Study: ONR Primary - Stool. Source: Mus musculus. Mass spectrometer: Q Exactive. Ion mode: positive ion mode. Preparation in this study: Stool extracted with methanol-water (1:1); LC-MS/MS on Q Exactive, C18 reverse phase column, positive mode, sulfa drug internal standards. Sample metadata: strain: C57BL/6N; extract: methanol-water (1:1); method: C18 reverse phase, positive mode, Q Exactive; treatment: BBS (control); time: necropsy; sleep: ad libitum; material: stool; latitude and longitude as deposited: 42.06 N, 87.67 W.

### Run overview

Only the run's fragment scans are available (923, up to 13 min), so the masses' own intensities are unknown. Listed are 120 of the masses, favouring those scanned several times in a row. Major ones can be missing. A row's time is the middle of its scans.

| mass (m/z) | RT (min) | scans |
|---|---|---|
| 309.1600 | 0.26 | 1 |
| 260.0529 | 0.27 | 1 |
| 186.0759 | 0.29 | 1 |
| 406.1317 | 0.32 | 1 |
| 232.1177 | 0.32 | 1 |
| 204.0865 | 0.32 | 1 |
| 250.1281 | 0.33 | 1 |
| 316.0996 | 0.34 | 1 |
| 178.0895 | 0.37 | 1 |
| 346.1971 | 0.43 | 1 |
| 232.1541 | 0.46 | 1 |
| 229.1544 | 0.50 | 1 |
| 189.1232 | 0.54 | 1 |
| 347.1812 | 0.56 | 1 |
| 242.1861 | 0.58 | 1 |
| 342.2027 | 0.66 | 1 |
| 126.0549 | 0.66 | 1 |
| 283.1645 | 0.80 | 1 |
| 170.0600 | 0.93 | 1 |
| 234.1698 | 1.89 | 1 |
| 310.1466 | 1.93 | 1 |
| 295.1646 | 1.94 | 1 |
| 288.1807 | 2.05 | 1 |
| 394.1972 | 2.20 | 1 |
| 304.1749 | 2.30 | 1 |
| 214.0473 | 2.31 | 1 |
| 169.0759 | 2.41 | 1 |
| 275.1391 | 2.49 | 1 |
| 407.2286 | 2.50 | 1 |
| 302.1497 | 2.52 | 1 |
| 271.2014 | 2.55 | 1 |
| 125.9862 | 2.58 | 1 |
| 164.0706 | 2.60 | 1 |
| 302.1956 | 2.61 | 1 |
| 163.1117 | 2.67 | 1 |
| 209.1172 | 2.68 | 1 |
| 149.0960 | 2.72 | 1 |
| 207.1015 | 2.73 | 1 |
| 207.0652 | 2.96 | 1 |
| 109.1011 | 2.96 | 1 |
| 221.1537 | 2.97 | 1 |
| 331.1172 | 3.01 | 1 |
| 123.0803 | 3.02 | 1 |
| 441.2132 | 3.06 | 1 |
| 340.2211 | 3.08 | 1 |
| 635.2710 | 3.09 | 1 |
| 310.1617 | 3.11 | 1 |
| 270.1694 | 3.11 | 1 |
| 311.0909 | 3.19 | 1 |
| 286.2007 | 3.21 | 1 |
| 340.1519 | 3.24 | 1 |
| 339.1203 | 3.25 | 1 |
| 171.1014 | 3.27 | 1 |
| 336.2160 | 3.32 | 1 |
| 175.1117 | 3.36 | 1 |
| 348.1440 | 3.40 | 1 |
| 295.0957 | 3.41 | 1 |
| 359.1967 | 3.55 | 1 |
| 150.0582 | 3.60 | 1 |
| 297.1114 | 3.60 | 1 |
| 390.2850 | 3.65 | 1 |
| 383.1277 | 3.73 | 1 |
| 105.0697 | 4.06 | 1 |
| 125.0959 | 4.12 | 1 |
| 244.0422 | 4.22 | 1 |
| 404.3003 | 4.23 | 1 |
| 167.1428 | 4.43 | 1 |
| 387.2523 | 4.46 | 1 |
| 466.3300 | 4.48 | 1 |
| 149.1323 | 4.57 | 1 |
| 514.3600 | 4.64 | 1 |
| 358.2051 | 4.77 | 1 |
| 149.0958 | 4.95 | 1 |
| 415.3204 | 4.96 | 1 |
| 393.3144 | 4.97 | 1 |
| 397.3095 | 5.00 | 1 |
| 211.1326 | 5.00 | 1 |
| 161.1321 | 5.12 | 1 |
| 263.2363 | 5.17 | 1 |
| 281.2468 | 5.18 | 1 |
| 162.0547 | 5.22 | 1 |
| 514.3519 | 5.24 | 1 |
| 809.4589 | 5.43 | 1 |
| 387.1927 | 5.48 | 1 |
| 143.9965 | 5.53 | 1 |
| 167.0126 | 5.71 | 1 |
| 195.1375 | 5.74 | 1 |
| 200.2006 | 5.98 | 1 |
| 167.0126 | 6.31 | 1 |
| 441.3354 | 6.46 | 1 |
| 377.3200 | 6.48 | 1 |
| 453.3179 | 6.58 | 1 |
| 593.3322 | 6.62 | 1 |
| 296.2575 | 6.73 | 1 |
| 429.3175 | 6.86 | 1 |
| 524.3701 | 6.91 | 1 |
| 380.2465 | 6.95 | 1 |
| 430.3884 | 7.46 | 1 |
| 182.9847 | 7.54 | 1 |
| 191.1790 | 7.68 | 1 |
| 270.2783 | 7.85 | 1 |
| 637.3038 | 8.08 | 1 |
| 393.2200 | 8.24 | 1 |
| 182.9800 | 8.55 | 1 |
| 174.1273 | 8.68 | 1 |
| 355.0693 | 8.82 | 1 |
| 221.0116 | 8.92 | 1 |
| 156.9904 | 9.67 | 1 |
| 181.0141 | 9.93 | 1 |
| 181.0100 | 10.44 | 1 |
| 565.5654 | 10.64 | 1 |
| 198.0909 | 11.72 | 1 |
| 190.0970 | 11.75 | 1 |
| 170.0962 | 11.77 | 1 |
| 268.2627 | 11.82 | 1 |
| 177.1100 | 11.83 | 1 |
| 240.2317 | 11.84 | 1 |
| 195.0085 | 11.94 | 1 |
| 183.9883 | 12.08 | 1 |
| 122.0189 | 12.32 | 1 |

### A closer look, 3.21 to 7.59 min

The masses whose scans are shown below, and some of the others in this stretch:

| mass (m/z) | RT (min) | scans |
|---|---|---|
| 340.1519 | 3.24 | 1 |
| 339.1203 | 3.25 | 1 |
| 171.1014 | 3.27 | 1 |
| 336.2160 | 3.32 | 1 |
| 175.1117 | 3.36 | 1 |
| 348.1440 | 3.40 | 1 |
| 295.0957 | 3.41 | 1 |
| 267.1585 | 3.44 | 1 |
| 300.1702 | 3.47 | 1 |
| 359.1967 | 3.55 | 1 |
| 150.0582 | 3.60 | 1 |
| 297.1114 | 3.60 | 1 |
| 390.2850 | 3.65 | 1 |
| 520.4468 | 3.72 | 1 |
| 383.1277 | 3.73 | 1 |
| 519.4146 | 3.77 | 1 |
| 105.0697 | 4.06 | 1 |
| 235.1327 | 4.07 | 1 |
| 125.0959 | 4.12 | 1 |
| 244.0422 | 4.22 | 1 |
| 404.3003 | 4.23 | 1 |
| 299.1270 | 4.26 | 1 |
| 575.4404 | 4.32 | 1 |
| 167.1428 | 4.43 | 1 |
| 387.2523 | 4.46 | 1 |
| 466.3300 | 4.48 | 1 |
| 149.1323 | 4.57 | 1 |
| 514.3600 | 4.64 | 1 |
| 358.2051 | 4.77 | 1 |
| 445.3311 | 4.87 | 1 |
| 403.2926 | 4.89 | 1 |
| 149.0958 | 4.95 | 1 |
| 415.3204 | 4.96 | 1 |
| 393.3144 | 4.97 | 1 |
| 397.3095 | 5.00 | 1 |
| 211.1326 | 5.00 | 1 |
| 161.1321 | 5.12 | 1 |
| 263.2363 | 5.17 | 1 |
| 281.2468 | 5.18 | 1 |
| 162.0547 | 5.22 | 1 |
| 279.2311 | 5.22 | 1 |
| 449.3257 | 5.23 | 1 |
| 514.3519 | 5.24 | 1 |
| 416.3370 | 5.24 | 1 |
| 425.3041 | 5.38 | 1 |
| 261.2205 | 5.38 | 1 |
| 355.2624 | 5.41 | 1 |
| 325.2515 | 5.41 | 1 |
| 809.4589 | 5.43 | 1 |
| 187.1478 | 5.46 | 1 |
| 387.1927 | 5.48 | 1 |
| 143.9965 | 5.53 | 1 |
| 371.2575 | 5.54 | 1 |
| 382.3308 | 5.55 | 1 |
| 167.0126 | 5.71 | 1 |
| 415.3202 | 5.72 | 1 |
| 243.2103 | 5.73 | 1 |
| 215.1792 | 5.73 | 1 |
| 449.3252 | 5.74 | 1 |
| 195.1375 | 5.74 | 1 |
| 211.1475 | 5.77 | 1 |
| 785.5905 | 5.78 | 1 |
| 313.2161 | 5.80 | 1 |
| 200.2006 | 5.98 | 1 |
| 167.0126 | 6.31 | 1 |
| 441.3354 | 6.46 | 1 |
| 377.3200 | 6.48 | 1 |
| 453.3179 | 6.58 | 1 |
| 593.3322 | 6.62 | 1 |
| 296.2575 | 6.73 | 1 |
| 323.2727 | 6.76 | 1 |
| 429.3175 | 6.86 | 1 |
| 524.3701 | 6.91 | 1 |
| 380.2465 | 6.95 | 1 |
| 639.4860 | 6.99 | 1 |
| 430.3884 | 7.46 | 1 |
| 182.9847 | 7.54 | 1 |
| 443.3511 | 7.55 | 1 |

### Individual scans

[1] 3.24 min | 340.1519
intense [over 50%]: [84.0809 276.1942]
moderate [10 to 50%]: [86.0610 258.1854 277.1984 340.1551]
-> Ion formula probably C18H23NNaO4+. This scan alone may not settle the call.

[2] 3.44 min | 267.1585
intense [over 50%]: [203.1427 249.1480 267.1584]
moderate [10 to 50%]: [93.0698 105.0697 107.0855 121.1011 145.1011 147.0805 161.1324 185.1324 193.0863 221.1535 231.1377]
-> The ion is C15H23O4+. (p = 1.00).
Peak assignments: 93.0698 C7H9+ (C8H14O4 lost); 105.0697 C8H9+ (C7H14O4 lost); 107.0855 C8H11+ (C7H12O4 lost); 121.1011 C9H13+ (C6H10O4 lost); 145.1011 C11H13+ (C4H10O4 lost); 147.0805 C10H11O+ (C5H12O3 lost); 161.1324 C12H17+ (C3H6O4 lost); 185.1324 C14H17+; 193.0863 C11H13O3+ (C4H10O lost); 203.1427 C14H19O+ (CH2O2 + H2O lost); 221.1535 C14H21O2+ (CH2O2 lost); 231.1377 C15H19O2+ (2 H2O lost); 249.1480 C15H21O3+ (H2O lost); 267.1584 precursor

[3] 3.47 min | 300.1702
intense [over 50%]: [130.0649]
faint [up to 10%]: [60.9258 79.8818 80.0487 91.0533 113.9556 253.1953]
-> Likely formula C17H21N3O2 ([M+H]+, ion C17H22N3O2+). (p = 0.82).
Peak assignments: 91.0533 C7H7+; 130.0649 C9H8N+ (C8H14N2O2 lost)

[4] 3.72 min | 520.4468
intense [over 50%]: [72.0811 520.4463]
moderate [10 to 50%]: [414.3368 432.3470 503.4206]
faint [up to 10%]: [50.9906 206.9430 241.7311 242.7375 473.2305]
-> Likely formula C31H57N3O3 ([M+H]+, ion C31H58N3O3+). (p = 0.98). Class: Steroids and steroid derivatives.
Peak assignments: 72.0811 C4H10N+; 432.3470 C27H46NO3+ (C4H12N2 lost); 503.4206 C31H55N2O3+ (NH3 lost); 520.4463 precursor
Structure candidates for C31H57N3O3 [M+H]+, most likely first: CC(CCC(=O)NCCCNCCCCN)C1CCC2C3CC(O)C4CC(O)CCC4(C)C3CCC12C (in silico) (0.13); CC(CCC(=O)NCCCCNCCCN)C1CCC2C3CCC4CC(O)CCC4(C)C3CC(O)C12C (in silico) (0.06); CC(CCC(=O)NCCCNCCCCN)C1CCC2C3C(O)CC4CC(O)CCC4(C)C3CCC12C (in silico) (0.03); none of these (0.78)

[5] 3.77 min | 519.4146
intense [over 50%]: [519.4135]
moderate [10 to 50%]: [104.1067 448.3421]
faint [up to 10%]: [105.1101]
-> The ion is C31H55N2O4+. (p = 0.92).
Peak assignments: 104.1067 C5H14NO+; 448.3421 C27H46NO4+ (C4H9N lost); 519.4135 precursor
Structure candidates, most likely first: COC(CCCCCCCCCCCCNCC1=Cc2ccccc2C1OCC[N+](C)(C)C)(OC)OC as [M]+ (0.06); CC(C)C(CC(C)(C)C(C)(C)C(=O)OCCNC(=O)CCC(C)(C)OCCC(C)(C)N)c1ccccc1 as [M+H]+ (0.04); none of these (0.90)

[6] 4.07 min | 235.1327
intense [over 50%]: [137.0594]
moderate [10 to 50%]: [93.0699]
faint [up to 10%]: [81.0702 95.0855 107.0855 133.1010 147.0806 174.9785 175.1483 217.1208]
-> The ion is C14H19O3+. (p = 1.00).
Peak assignments: 81.0702 C6H9+ (C8H10O3 lost); 93.0699 C7H9+ (C7H10O3 lost); 95.0855 C7H11+ (C7H8O3 lost); 107.0855 C8H11+ (C6H8O3 lost); 133.1010 C10H13+ (C4H6O3 lost); 137.0594 C8H9O2+ (C6H10O lost); 147.0806 C10H11O+ (C4H8O2 lost)

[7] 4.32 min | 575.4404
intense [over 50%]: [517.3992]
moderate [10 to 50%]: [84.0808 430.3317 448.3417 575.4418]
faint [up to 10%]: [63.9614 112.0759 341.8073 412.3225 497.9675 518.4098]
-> Formula candidates: C34H59N2O5+, score 0.66. Assuming C34H59N2O5+: assigned product ions: 517.3992 C31H53N2O4+, 448.3417 C27H46NO4+, 430.3317 C27H44NO3+, 412.3225 C27H42NO2+, 112.0759 C6H10NO+, 84.0808 C5H10N+. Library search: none.

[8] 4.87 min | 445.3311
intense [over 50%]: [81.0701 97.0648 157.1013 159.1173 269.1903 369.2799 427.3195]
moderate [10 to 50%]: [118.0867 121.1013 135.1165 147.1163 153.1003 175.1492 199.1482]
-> Ion formula probably C28H45O4+. (p = 0.89). Class: Steroids and steroid derivatives.
Peak assignments: 81.0701 C6H9+; 97.0648 C6H9O+; 121.1013 C9H13+; 135.1165 C10H15+; 147.1163 C11H15+; 157.1013 C12H13+; 159.1173 C12H15+; 199.1482 C15H19+; 269.1903 C19H25O+ (C9H20O3 lost); 369.2799 C25H37O2+ (C3H8O2 lost); 427.3195 C28H43O3+ (H2O lost)

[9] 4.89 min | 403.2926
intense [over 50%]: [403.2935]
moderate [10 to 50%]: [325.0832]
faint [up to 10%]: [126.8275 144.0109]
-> The ion is C22H40N2NaO3+. Another ion of the same compound would help confirm this.

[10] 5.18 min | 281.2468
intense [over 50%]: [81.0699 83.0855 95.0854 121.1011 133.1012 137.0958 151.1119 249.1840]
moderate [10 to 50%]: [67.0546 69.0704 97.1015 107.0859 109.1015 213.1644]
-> The ion is C18H33O2+. (p = 1.00). Class: Fatty Acyls.
Peak assignments: 67.0546 C5H7+; 69.0704 C5H9+; 81.0699 C6H9+; 83.0855 C6H11+ (C12H22O2 lost); 95.0854 C7H11+ (C11H22O2 lost); 97.1015 C7H13+ (C11H20O2 lost); 107.0859 C8H11+ (C10H22O2 lost); 109.1015 C8H13+ (C10H20O2 lost); 121.1011 C9H13+ (C9H20O2 lost); 133.1012 C10H13+; 137.0958 C9H13O+ (C9H20O lost); 151.1119 C10H15O+ (C8H18O lost)

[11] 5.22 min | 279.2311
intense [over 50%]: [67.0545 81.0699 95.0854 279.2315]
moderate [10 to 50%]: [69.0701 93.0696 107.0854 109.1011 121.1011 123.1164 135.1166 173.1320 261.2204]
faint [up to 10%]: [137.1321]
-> The ion is C18H31O2+. (p = 1.00). Class: Fatty Acyls.
Peak assignments: 67.0545 C5H7+; 69.0701 C5H9+; 81.0699 C6H9+ (C12H22O2 lost); 93.0696 C7H9+ (C11H22O2 lost); 95.0854 C7H11+ (C11H20O2 lost); 107.0854 C8H11+ (C10H20O2 lost); 109.1011 C8H13+ (C10H18O2 lost); 121.1011 C9H13+ (C9H18O2 lost); 123.1164 C9H15+ (C9H16O2 lost); 135.1166 C10H15+ (C8H16O2 lost); 137.1321 C10H17+ (C8H14O2 lost); 261.2204 C18H29O+ (H2O lost); 279.2315 precursor

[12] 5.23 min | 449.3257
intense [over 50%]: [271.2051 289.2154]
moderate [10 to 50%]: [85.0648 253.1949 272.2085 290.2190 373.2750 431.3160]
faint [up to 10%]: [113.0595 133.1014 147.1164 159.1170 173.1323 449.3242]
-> The ion is C27H45O5+. (p = 1.00). Class: Steroids and steroid derivatives.
Peak assignments: 85.0648 C5H9O+; 113.0595 C6H9O2+; 133.1014 C10H13+; 147.1164 C11H15+; 159.1170 C12H15+; 271.2051 C19H27O+ (C8H18O4 lost); 289.2154 C19H29O2+ (C8H16O3 lost); 373.2750 C24H37O3+ (C3H8O2 lost); 431.3160 C27H43O4+ (H2O lost); 449.3242 precursor

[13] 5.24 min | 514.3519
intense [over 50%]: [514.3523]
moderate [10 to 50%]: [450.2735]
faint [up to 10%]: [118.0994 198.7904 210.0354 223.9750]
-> Ion formula probably C31H48NO5+. Another ion of the same compound would help confirm this.

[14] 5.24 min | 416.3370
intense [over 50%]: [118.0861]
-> The ion is C23H46NO5+. (p = 0.98).
Peak assignments: 118.0861 C5H12NO2+

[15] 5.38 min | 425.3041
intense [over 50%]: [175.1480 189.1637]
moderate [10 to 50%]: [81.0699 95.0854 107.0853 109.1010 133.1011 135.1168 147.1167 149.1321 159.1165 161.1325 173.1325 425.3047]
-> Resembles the [M+H]+ spectrum of a known compound (CC(=CCCC(C)C1CCC2(C)C3=CCC4C(C)(C)C(=O)CCC4(C)C3CCC12C)C(=O)O, m/z 455.3520); the precursor differs by -C2H6. 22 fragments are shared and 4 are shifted. So [M+H]+ of C28H40O3. The scaffold is a hypothesis.
Peak assignments: 81.0699 C6H9+; 95.0854 C7H11+; 107.0853 C8H11+; 109.1010 C8H13+; 133.1011 C10H13+; 135.1168 C10H15+; 147.1167 C11H15+; 149.1321 C11H17+; 159.1165 C12H15+; 161.1325 C12H17+; 173.1325 C13H17+; 175.1480 C13H19+; 189.1637 C14H21+; 425.3047 precursor

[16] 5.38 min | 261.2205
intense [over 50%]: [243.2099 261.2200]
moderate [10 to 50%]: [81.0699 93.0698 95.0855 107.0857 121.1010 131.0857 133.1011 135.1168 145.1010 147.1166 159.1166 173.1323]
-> The ion is C18H29O+. (p = 1.00).
Peak assignments: 81.0699 C6H9+ (C12H20O lost); 93.0698 C7H9+ (C11H20O lost); 95.0855 C7H11+ (C11H18O lost); 107.0857 C8H11+ (C10H18O lost); 121.1010 C9H13+ (C9H16O lost); 131.0857 C10H11+ (C8H18O lost); 133.1011 C10H13+ (C8H16O lost); 135.1168 C10H15+ (C8H14O lost); 145.1010 C11H13+ (C7H16O lost); 147.1166 C11H15+ (C7H14O lost); 159.1166 C12H15+ (C6H14O lost); 173.1323 C13H17+ (C5H12O lost); 243.2099 C18H27+ (H2O lost); 261.2200 precursor

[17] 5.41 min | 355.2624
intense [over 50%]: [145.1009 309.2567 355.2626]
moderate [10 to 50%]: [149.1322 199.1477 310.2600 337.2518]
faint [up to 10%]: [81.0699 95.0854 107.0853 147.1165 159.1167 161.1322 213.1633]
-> The ion is C24H35O2+. (p = 1.00). Class: Steroids and steroid derivatives.
Peak assignments: 81.0699 C6H9+; 95.0854 C7H11+; 107.0853 C8H11+; 145.1009 C11H13+; 147.1165 C11H15+; 149.1322 C11H17+; 159.1167 C12H15+ (C12H20O2 lost); 161.1322 C12H17+ (C12H18O2 lost); 199.1477 C15H19+ (C9H16O2 lost); 213.1633 C16H21+ (C8H14O2 lost); 309.2567 C23H33+ (CH2O2 lost); 337.2518 C24H33O+ (H2O lost); 355.2626 precursor

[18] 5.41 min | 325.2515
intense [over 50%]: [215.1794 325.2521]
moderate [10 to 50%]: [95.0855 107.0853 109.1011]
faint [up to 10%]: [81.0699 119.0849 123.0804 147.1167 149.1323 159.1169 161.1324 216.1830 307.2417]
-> The ion is C23H33O+. (p = 0.99).
Peak assignments: 81.0699 C6H9+; 95.0855 C7H11+; 107.0853 C8H11+; 109.1011 C8H13+; 119.0849 C9H11+; 123.0804 C8H11O+; 147.1167 C11H15+ (C12H18O lost); 149.1323 C11H17+ (C12H16O lost); 159.1169 C12H15+ (C11H18O lost); 161.1324 C12H17+ (C11H16O lost); 215.1794 C16H23+ (C7H10O lost); 307.2417 C23H31+ (H2O lost); 325.2521 precursor

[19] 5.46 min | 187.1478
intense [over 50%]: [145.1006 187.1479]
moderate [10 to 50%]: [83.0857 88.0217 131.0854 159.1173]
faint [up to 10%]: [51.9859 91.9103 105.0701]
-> The ion is C14H19+. (p = 1.00).
Peak assignments: 83.0857 C6H11+ (C8H8 lost); 105.0701 C8H9+ (C6H10 lost); 131.0854 C10H11+ (C4H8 lost); 145.1006 C11H13+ (C3H6 lost); 159.1173 C12H15+ (C2H4 lost); 187.1479 precursor

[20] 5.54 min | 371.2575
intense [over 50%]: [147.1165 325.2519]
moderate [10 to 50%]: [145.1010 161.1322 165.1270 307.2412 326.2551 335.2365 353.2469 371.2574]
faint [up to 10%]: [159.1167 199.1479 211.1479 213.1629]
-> The ion is C24H35O3+. (p = 1.00). Class: Steroids and steroid derivatives.
Peak assignments: 145.1010 C11H13+; 147.1165 C11H15+; 159.1167 C12H15+; 161.1322 C12H17+; 165.1270 C11H17O+; 199.1479 C15H19+ (C9H16O3 lost); 211.1479 C16H19+ (C8H16O3 lost); 213.1629 C16H21+ (C8H14O3 lost); 307.2412 C23H31+ (CH2O2 + H2O lost); 325.2519 C23H33O+ (CH2O2 lost); 335.2365 C24H31O+ (2 H2O lost); 353.2469 C24H33O2+ (H2O lost); 371.2574 precursor

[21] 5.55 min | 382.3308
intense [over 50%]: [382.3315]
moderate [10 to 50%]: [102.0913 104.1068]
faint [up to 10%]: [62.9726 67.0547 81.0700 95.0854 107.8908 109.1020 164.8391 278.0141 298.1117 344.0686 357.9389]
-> The ion is C23H44NO3+. (p = 1.00). Class: Fatty Acyls.
Peak assignments: 67.0547 C5H7+; 81.0700 C6H9+; 95.0854 C7H11+; 102.0913 C5H12NO+; 104.1068 C5H14NO+; 109.1020 C8H13+; 382.3315 precursor

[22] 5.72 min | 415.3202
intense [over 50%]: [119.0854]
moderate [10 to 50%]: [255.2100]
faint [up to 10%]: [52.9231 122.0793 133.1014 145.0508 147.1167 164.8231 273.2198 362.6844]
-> The ion is C27H43O3+. (p = 1.00).
Peak assignments: 119.0854 C9H11+; 255.2100 C19H27+ (C8H16O3 lost); 273.2198 C19H29O+ (C8H14O2 lost)
Structure candidates for C27H42O3 [M+H]+, most likely first: CC1COC23OC4CC5C6CCC7CC(O)CCC7(C)C6CCC5(C)C4C2(C)C3C1 (0.08); CC1C=CC2(OC1)OC1CC3C4CCC5CC(O)CCC5(C)C4CCC3(C)C1C2C (in silico) (0.07); none of these (0.85)

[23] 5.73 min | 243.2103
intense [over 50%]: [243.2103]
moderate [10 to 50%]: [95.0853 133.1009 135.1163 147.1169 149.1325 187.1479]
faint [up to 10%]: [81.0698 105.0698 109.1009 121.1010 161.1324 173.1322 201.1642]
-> The ion is C18H27+. (p = 1.00).
Peak assignments: 81.0698 C6H9+ (C12H18 lost); 95.0853 C7H11+ (C11H16 lost); 105.0698 C8H9+ (C10H18 lost); 109.1009 C8H13+ (C10H14 lost); 121.1010 C9H13+ (C9H14 lost); 133.1009 C10H13+ (C8H14 lost); 135.1163 C10H15+ (C8H12 lost); 147.1169 C11H15+ (C7H12 lost); 149.1325 C11H17+ (C7H10 lost); 161.1324 C12H17+ (C6H10 lost); 173.1322 C13H17+ (C5H10 lost); 187.1479 C14H19+ (C4H8 lost); 201.1642 C15H21+ (C3H6 lost); 243.2103 precursor

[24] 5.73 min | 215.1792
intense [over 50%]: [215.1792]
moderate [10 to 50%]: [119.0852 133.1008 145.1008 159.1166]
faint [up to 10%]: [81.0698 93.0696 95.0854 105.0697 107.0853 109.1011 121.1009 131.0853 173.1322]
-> The ion is C16H23+. (p = 1.00).
Peak assignments: 81.0698 C6H9+ (C10H14 lost); 93.0696 C7H9+ (C9H14 lost); 95.0854 C7H11+ (C9H12 lost); 105.0697 C8H9+ (C8H14 lost); 107.0853 C8H11+ (C8H12 lost); 109.1011 C8H13+ (C8H10 lost); 119.0852 C9H11+ (C7H12 lost); 121.1009 C9H13+ (C7H10 lost); 131.0853 C10H11+ (C6H12 lost); 133.1008 C10H13+ (C6H10 lost); 145.1008 C11H13+ (C5H10 lost); 159.1166 C12H15+ (C4H8 lost); 173.1322 C13H17+ (C3H6 lost); 215.1792 precursor

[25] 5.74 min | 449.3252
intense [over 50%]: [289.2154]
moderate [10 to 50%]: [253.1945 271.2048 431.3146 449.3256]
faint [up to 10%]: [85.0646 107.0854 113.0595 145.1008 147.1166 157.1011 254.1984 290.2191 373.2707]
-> The ion is C27H45O5+. (p = 1.00). Class: Steroids and steroid derivatives.
Peak assignments: 85.0646 C5H9O+; 107.0854 C8H11+; 113.0595 C6H9O2+; 145.1008 C11H13+; 147.1166 C11H15+; 157.1011 C12H13+; 271.2048 C19H27O+ (C8H18O4 lost); 289.2154 C19H29O2+ (C8H16O3 lost); 431.3146 C27H43O4+ (H2O lost); 449.3256 precursor

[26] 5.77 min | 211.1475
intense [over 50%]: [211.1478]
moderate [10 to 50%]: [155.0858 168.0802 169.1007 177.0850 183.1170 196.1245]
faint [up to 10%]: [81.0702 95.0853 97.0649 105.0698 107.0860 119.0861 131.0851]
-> The ion is C16H19+. This scan alone may not settle the call. (p = 0.98).
Peak assignments: 81.0702 C6H9+ (C10H10 lost); 95.0853 C7H11+ (C9H8 lost); 105.0698 C8H9+ (C8H10 lost); 107.0860 C8H11+ (C8H8 lost); 119.0861 C9H11+ (C7H8 lost); 131.0851 C10H11+ (C6H8 lost); 155.0858 C12H11+ (C4H8 lost); 169.1007 C13H13+ (C3H6 lost); 183.1170 C14H15+ (C2H4 lost); 196.1245 C15H16+•; 211.1478 precursor

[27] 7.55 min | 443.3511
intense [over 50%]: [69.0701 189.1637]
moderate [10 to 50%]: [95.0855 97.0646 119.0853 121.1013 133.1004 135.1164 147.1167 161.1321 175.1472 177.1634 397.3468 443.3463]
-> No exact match. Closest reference: Betulonic acid, C=C(C)C1CCC2(C(=O)O)CCC3(C)C(CCC4C5(C)CCC(=O)C(C)(C)C5CCC43C)C12 ([M+H]+ 455.3520), shifted by -12.0000 (-C). 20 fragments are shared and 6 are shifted. Formula C29H46O3, [M+H]+. The formula is firmer than the structure.
Peak assignments: 69.0701 C5H9+; 95.0855 C7H11+; 119.0853 C9H11+; 121.1013 C9H13+; 133.1004 C10H13+; 135.1164 C10H15+; 147.1167 C11H15+; 161.1321 C12H17+; 175.1472 C13H19+; 177.1634 C13H21+; 189.1637 C14H21+; 397.3468 C28H45O+ (CH2O2 lost); 443.3463 precursor

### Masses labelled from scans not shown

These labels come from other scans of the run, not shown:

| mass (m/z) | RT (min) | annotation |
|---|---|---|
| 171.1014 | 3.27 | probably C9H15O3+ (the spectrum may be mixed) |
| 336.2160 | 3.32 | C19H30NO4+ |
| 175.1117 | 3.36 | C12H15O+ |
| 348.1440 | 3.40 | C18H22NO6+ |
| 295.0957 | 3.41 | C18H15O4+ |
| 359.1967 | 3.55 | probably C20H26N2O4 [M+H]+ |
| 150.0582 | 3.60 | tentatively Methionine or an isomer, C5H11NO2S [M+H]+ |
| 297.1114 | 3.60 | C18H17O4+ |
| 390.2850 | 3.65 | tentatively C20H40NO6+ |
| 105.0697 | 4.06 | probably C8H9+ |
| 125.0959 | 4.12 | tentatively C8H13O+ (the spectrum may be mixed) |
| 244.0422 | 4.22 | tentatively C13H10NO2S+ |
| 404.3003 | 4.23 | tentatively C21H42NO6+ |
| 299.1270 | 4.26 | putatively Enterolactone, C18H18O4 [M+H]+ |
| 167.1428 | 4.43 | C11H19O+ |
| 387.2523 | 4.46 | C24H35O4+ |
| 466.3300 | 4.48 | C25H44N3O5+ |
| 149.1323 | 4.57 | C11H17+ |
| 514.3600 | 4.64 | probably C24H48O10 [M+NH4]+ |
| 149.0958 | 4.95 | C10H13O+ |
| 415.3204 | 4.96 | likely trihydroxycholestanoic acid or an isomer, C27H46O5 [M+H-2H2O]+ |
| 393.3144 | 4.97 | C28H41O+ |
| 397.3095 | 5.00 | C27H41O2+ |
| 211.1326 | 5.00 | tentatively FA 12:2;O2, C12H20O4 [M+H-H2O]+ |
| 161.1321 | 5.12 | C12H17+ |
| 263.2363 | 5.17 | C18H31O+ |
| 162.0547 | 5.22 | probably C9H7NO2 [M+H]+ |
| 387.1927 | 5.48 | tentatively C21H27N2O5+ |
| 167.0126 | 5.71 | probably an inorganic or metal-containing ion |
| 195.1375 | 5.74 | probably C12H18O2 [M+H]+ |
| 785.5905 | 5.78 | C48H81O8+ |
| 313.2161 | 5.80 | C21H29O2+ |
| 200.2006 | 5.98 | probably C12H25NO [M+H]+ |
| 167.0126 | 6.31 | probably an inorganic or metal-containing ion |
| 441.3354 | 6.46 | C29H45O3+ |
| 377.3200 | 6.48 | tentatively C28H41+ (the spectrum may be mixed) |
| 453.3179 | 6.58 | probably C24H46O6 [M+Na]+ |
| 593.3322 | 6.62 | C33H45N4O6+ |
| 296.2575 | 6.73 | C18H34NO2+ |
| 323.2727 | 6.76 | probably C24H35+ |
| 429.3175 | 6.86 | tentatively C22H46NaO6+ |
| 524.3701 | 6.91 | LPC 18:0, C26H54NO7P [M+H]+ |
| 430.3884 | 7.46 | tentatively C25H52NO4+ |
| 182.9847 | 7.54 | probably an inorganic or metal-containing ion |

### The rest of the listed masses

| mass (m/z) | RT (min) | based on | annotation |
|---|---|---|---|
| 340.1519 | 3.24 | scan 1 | tentatively C18H23NNaO4+ |
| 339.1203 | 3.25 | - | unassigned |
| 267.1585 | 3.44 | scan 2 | C15H23O4+ |
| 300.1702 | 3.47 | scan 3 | probably C17H21N3O2 [M+H]+ |
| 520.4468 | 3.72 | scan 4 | probably C31H57N3O3 [M+H]+ |
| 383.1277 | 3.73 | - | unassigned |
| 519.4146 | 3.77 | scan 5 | C31H55N2O4+ |
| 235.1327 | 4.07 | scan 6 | C14H19O3+ |
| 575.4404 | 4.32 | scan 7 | unassigned |
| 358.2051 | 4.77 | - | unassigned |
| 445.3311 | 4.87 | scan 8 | tentatively C28H45O4+ |
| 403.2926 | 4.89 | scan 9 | probably C22H40N2NaO3+ |
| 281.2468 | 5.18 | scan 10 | C18H33O2+ |
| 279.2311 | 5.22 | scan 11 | C18H31O2+ |
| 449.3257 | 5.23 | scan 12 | C27H45O5+ |
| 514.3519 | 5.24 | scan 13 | tentatively C31H48NO5+ |
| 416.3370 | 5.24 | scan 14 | C23H46NO5+ |
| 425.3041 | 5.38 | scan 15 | probably C28H40O3 [M+H]+ |
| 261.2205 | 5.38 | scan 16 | C18H29O+ |
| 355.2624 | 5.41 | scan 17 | C24H35O2+ |
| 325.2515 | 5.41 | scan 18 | C23H33O+ |
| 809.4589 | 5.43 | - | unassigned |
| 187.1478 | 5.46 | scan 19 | C14H19+ |
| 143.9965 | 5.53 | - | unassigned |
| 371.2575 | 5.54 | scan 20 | C24H35O3+ |
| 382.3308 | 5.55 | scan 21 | C23H44NO3+ |
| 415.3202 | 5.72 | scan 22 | C27H43O3+ |
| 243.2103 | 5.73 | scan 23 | C18H27+ |
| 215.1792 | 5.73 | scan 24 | C16H23+ |
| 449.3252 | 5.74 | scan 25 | C27H45O5+ |
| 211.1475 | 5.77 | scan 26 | probably C16H19+ |
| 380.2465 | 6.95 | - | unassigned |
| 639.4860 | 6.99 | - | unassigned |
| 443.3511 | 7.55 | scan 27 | probably C29H46O3 [M+H]+ |